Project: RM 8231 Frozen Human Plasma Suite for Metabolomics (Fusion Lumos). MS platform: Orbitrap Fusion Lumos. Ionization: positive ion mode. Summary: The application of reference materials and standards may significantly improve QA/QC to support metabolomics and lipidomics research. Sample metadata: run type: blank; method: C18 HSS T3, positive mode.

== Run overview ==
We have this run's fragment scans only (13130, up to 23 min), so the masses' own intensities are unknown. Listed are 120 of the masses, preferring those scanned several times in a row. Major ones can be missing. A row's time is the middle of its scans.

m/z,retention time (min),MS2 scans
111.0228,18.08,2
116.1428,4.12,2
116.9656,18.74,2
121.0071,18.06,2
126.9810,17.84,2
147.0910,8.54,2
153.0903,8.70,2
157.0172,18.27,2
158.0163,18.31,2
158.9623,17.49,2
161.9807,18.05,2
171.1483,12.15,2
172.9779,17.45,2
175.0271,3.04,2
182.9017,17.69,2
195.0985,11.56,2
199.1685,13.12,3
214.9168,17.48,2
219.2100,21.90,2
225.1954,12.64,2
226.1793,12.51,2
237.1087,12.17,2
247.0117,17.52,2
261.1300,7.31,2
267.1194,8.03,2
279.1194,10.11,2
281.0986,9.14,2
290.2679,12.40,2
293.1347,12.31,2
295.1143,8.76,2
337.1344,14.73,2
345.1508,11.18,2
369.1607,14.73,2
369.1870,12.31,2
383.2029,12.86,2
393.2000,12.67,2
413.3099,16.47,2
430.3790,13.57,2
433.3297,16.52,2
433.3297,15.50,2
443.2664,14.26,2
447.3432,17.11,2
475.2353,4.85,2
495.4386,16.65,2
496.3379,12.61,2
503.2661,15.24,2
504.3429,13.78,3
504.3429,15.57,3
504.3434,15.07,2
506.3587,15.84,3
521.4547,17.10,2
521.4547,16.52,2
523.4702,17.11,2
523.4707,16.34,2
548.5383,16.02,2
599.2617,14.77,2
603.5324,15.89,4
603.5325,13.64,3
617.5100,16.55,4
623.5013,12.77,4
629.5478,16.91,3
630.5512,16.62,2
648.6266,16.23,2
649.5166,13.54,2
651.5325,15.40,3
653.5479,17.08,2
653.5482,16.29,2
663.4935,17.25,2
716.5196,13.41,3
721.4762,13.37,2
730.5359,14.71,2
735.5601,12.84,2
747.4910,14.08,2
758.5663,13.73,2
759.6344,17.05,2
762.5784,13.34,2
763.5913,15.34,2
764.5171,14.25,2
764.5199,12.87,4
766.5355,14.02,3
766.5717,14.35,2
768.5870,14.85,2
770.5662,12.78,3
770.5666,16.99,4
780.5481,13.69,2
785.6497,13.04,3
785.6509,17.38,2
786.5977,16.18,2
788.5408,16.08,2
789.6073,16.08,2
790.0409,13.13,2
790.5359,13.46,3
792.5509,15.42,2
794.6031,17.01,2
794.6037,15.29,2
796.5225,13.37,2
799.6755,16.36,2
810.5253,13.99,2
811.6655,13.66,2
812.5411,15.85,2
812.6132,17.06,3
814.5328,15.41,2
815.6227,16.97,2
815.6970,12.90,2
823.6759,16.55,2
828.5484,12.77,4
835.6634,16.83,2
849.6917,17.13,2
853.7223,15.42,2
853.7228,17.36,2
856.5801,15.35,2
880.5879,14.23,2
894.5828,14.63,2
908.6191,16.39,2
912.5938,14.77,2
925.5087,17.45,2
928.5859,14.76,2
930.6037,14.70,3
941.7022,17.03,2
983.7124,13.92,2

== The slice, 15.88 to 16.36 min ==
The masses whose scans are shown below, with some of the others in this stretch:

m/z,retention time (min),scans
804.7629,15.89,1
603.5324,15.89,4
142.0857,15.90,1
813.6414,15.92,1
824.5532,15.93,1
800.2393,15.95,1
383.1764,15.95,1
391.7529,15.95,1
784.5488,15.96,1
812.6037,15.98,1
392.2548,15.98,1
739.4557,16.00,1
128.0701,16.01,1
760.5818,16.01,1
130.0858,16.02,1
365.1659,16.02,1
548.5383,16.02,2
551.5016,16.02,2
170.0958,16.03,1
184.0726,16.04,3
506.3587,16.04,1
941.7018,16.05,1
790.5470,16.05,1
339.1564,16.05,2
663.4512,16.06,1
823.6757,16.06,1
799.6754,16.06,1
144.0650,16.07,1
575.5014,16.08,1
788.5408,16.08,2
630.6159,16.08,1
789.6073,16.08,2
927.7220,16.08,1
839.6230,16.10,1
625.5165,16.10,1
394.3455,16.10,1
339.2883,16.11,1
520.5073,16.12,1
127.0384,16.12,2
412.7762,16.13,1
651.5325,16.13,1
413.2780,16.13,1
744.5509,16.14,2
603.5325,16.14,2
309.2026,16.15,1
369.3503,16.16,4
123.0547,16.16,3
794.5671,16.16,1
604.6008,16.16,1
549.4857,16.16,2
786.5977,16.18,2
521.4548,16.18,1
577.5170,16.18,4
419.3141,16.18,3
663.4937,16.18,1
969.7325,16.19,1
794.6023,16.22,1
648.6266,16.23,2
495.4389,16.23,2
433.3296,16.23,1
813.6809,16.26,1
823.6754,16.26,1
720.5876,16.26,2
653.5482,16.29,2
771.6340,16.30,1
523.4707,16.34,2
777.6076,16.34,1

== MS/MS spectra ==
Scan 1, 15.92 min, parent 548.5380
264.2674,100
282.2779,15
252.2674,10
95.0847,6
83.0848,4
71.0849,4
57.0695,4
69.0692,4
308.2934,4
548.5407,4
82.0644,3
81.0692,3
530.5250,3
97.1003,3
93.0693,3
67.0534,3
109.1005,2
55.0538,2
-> Lipid: Cer 18:1;O2/18:0 (C36H71NO3, [M+H-H2O]+).

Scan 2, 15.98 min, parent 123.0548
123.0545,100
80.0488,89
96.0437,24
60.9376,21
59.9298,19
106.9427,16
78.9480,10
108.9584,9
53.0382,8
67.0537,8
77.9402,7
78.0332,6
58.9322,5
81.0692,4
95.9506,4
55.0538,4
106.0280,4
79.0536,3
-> [M+H]+ of C6H6N2O: Nicotinamide, NC(=O)c1cccnc1.
Chance of each structure for C6H6N2O [M+H]+: Nicotinamide, NC(=O)c1cccnc1 0.96 | not listed 0.04

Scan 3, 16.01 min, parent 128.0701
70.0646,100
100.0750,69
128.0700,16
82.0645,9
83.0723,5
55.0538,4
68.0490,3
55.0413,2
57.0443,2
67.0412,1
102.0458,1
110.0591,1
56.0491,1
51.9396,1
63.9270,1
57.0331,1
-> Ion formula C6H10NO2+; adduct and structure open.
Chance of each structure for C6H9NO2 [M+H]+: 5,6,7,7a-tetrahydro-3H-pyrrolo[1,2-c][1,3]oxazol-1-one, O=C1OCN2CCCC12 0.21 | not listed 0.79

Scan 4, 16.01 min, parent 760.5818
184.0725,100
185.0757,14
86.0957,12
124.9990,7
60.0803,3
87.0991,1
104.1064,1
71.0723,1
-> Lipid: PC 34:1 (C42H82NO8P, [M+H]+).

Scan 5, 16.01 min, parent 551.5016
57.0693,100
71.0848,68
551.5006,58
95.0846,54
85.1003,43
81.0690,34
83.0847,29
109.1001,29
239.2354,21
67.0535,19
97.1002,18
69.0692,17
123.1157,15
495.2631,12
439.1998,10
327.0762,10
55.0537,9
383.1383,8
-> Ion formula C35H67O4+; adduct and structure open.

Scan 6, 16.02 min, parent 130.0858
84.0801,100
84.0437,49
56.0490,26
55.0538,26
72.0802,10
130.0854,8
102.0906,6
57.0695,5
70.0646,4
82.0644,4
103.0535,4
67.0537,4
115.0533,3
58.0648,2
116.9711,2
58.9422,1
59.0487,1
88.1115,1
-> Ion formula C6H12NO2+; adduct and structure open.

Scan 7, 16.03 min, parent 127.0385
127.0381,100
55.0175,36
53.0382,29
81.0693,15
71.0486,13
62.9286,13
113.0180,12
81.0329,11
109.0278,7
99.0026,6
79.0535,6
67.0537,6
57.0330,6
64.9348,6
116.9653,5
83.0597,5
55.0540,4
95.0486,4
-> Ion formula C6H7O3+; adduct and structure open.

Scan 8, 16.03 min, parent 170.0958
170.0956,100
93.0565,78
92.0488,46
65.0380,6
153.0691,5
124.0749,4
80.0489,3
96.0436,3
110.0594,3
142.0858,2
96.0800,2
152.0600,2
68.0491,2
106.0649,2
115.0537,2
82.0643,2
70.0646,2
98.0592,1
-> Ion formula C12H12N+; adduct and structure open. Likely class: Benzene and substituted derivatives.

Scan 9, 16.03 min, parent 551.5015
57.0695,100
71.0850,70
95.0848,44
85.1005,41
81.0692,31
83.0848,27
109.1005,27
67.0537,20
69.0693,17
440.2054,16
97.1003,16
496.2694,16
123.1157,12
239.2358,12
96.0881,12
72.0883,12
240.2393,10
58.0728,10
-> Ion formula C35H67O4+; adduct and structure open. Likely class: Glycerolipids.

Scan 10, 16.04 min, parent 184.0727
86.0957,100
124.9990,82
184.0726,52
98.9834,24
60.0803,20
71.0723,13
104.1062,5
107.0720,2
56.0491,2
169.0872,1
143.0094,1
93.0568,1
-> Ion formula C5H15NO4P+; adduct and structure open. Possibly formed in the source.

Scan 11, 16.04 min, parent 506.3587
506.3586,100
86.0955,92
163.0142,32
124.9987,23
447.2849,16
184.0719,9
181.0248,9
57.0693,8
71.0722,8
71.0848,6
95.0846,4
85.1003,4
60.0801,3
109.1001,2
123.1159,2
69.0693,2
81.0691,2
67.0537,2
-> Ion formula C26H53NO6P+; adduct and structure open.

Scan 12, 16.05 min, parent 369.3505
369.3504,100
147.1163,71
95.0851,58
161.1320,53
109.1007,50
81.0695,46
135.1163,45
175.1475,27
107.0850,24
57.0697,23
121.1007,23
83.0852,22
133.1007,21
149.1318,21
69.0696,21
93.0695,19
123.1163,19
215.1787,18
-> Ion formula C27H45+; adduct and structure open.
Chance of each structure: Cholestan-3-One, CC(C)CCCC(C)C1CCC2C3CCC4CC(=O)CCC4(C)C3CCC12C as [M+H-H2O]+ 0.18 | 5-beta-cholestan-3-beta,6-beta-diol, CC(C)CCCC(C)C1CCC2C3CC(O)C4CC(O)CCC4(C)C3CCC12C as [M+H-2H2O]+ 0.07 | 5beta-cholestane-3alpha,7alpha-diol, CC(C)CCCC(C)C1CCC2C3C(O)CC4CC(O)CCC4(C)C3CCC12C as [M+H-2H2O]+ 0.06 | 5alpha-Hydroxycholesterol, CC(C)CCCC(C)C1CCC2C3CCC4(O)CC(O)CCC4(C)C3CCC12C as [M+H-2H2O]+ 0.06 | CC(C)CCCC(C)C1CCC2C3CCC4CC(O)CC(O)C4(C)C3CCC12C as [M+H-2H2O]+ 0.05 | not listed 0.58

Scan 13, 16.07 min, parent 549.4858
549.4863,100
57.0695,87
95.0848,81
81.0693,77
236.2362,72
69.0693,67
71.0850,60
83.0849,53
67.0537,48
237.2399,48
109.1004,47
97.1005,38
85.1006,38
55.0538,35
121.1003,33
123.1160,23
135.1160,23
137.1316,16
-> Ion C35H65O4+, likely [M+H-H2O]+ of C35H66O5; structure open. Likely class: Glycerolipids.

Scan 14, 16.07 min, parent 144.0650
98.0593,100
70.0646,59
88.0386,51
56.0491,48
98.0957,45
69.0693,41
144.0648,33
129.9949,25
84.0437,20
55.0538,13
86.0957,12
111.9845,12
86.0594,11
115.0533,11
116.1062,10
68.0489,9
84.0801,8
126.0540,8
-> Ion formula C6H10NO3+; adduct and structure open.

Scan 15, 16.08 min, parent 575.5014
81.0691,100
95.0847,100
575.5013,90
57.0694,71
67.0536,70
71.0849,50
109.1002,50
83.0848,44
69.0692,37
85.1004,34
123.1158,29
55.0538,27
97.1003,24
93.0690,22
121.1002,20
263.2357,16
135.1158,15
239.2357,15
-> Ion C37H67O4+, likely [M+H-H2O]+ of C37H68O5; structure open. Likely class: Glycerolipids.

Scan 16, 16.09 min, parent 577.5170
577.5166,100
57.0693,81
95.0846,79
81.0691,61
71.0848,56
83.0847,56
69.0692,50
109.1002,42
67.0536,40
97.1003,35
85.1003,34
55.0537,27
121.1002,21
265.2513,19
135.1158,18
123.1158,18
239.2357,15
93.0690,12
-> Ion formula C37H69O4+; adduct and structure open. Likely class: Glycerolipids.

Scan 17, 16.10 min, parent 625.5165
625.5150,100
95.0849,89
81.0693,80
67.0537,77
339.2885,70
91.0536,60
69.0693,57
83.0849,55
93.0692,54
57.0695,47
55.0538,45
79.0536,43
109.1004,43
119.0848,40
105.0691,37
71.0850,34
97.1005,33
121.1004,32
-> Ion C41H69O4+, likely [M+H-H2O]+ of C41H70O5; structure open. Likely class: Glycerolipids.

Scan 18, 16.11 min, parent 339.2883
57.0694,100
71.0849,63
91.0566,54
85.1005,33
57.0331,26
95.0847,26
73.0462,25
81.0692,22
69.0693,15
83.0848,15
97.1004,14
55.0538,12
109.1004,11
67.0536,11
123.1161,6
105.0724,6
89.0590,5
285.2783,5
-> Ion formula C21H39O3+; adduct and structure open.

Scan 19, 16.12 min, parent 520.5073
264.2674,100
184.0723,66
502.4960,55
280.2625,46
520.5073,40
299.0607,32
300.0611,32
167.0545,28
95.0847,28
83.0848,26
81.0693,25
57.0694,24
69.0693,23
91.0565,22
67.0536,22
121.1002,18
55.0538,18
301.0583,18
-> Fragments are those of a ceramide. Mass fits Cer 18:1;O2/16:0, C34H67NO3, as [M+H-H2O]+.

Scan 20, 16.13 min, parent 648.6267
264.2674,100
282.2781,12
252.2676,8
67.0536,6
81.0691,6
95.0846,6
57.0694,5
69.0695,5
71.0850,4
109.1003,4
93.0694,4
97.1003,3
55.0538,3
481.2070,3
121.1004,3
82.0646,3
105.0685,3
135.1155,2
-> [M+H]+ of Cer 18:1;O2/24:1, C42H81NO3 (rule-based lipid annotation).

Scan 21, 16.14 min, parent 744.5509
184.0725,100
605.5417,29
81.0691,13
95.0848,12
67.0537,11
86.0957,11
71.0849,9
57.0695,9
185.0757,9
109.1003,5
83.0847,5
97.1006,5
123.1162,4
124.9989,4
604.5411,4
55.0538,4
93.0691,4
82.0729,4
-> Ion formula C41H79NO8P+; adduct and structure open. Likely class: Glycerophospholipids.

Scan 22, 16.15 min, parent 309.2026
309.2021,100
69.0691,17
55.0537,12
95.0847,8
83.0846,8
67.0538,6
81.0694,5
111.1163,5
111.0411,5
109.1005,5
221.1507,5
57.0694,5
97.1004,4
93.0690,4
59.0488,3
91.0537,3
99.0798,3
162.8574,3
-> Ion C16H30NaO4+, likely [M+Na]+ of C16H30O4; structure open.

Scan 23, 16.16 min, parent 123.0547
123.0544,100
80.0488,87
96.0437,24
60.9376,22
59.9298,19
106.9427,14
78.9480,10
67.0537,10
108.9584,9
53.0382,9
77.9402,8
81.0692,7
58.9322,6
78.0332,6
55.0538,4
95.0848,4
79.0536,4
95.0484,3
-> [M+H]+ of C6H6N2O: Nicotinamide, NC(=O)c1cccnc1. Likely class: Pyridines and derivatives.
Chance of each structure for C6H6N2O [M+H]+: Nicotinamide, NC(=O)c1cccnc1 0.96 | not listed 0.04

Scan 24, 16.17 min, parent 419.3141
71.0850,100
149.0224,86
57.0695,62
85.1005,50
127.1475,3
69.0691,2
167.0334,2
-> Formula C26H42O4 ([M+H]+), rings plus double bonds: 6. No structure assigned.

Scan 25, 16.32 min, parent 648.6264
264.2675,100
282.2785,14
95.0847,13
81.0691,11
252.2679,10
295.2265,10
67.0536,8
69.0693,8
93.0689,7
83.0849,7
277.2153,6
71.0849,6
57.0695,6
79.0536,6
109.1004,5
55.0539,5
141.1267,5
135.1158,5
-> [M+H]+ of Cer 18:1;O2/24:1, C42H81NO3 (rule-based lipid annotation). Double-bond positions are not determined.

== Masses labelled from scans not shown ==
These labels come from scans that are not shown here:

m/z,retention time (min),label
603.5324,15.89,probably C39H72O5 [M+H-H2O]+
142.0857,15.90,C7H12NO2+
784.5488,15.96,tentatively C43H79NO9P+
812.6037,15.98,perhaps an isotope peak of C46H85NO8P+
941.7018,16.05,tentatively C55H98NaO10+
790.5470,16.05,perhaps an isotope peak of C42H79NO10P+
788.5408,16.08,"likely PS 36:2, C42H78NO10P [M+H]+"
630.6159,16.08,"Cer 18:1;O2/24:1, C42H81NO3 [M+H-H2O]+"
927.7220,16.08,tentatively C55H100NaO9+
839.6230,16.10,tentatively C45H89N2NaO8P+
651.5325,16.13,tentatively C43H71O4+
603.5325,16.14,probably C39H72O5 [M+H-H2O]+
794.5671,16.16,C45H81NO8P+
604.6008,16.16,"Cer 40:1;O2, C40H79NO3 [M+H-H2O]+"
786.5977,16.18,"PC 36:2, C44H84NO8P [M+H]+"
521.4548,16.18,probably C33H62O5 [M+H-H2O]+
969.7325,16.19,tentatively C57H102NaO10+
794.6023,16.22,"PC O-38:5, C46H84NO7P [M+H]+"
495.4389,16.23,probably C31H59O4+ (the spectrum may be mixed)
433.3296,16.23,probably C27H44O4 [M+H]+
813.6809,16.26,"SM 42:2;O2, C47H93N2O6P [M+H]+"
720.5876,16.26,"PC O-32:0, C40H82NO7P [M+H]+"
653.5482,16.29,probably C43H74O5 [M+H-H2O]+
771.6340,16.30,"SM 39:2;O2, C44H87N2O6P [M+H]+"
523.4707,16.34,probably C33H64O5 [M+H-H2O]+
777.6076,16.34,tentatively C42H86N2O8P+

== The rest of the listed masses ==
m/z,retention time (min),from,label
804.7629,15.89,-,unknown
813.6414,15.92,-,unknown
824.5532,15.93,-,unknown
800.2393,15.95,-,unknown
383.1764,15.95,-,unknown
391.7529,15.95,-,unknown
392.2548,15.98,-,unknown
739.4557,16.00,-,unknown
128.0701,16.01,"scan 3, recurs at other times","C6H10NO2+ (perhaps background, or a peak's tail)"
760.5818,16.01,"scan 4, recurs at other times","PC 34:1, C42H82NO8P [M+H]+ (perhaps background, or a peak's tail)"
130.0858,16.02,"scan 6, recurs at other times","C6H12NO2+ (perhaps background, or a peak's tail)"
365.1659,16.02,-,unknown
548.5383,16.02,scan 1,"Cer 18:1;O2/18:0, C36H71NO3 [M+H-H2O]+"
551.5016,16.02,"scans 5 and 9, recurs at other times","C35H67O4+ (perhaps background, or a peak's tail)"
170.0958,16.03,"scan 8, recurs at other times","C12H12N+ (perhaps background, or a peak's tail)"
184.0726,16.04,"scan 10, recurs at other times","C5H15NO4P+ (perhaps background, or a peak's tail)"
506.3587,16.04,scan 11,C26H53NO6P+
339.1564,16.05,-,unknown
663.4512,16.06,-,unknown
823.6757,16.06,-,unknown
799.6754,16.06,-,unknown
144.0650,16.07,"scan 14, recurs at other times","C6H10NO3+ (perhaps background, or a peak's tail)"
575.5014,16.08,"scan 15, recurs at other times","probably C37H68O5 [M+H-H2O]+ (perhaps background, or a peak's tail)"
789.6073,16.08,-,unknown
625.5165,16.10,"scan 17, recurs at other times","probably C41H70O5 [M+H-H2O]+ (perhaps background, or a peak's tail)"
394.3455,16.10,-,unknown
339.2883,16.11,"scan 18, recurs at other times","C21H39O3+ (perhaps background, or a peak's tail)"
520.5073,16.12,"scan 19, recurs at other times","Cer 18:1;O2/16:0, C34H67NO3 [M+H-H2O]+ (perhaps background, or a peak's tail)"
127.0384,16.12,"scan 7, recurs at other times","C6H7O3+ (perhaps background, or a peak's tail)"
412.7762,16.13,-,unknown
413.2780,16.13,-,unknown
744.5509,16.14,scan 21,C41H79NO8P+
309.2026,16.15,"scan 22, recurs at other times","probably C16H30O4 [M+Na]+ (perhaps background, or a peak's tail)"
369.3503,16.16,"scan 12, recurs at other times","C27H45+ (perhaps background, or a peak's tail)"
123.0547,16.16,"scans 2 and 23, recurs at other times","Nicotinamide, C6H6N2O [M+H]+ (perhaps background, or a peak's tail)"
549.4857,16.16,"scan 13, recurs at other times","probably C35H66O5 [M+H-H2O]+ (perhaps background, or a peak's tail)"
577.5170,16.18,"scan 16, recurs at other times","C37H69O4+ (perhaps background, or a peak's tail)"
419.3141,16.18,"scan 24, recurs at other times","probably C26H42O4 [M+H]+ (perhaps background, or a peak's tail)"
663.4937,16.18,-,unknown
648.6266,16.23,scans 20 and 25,"Cer 18:1;O2/24:1, C42H81NO3 [M+H]+"
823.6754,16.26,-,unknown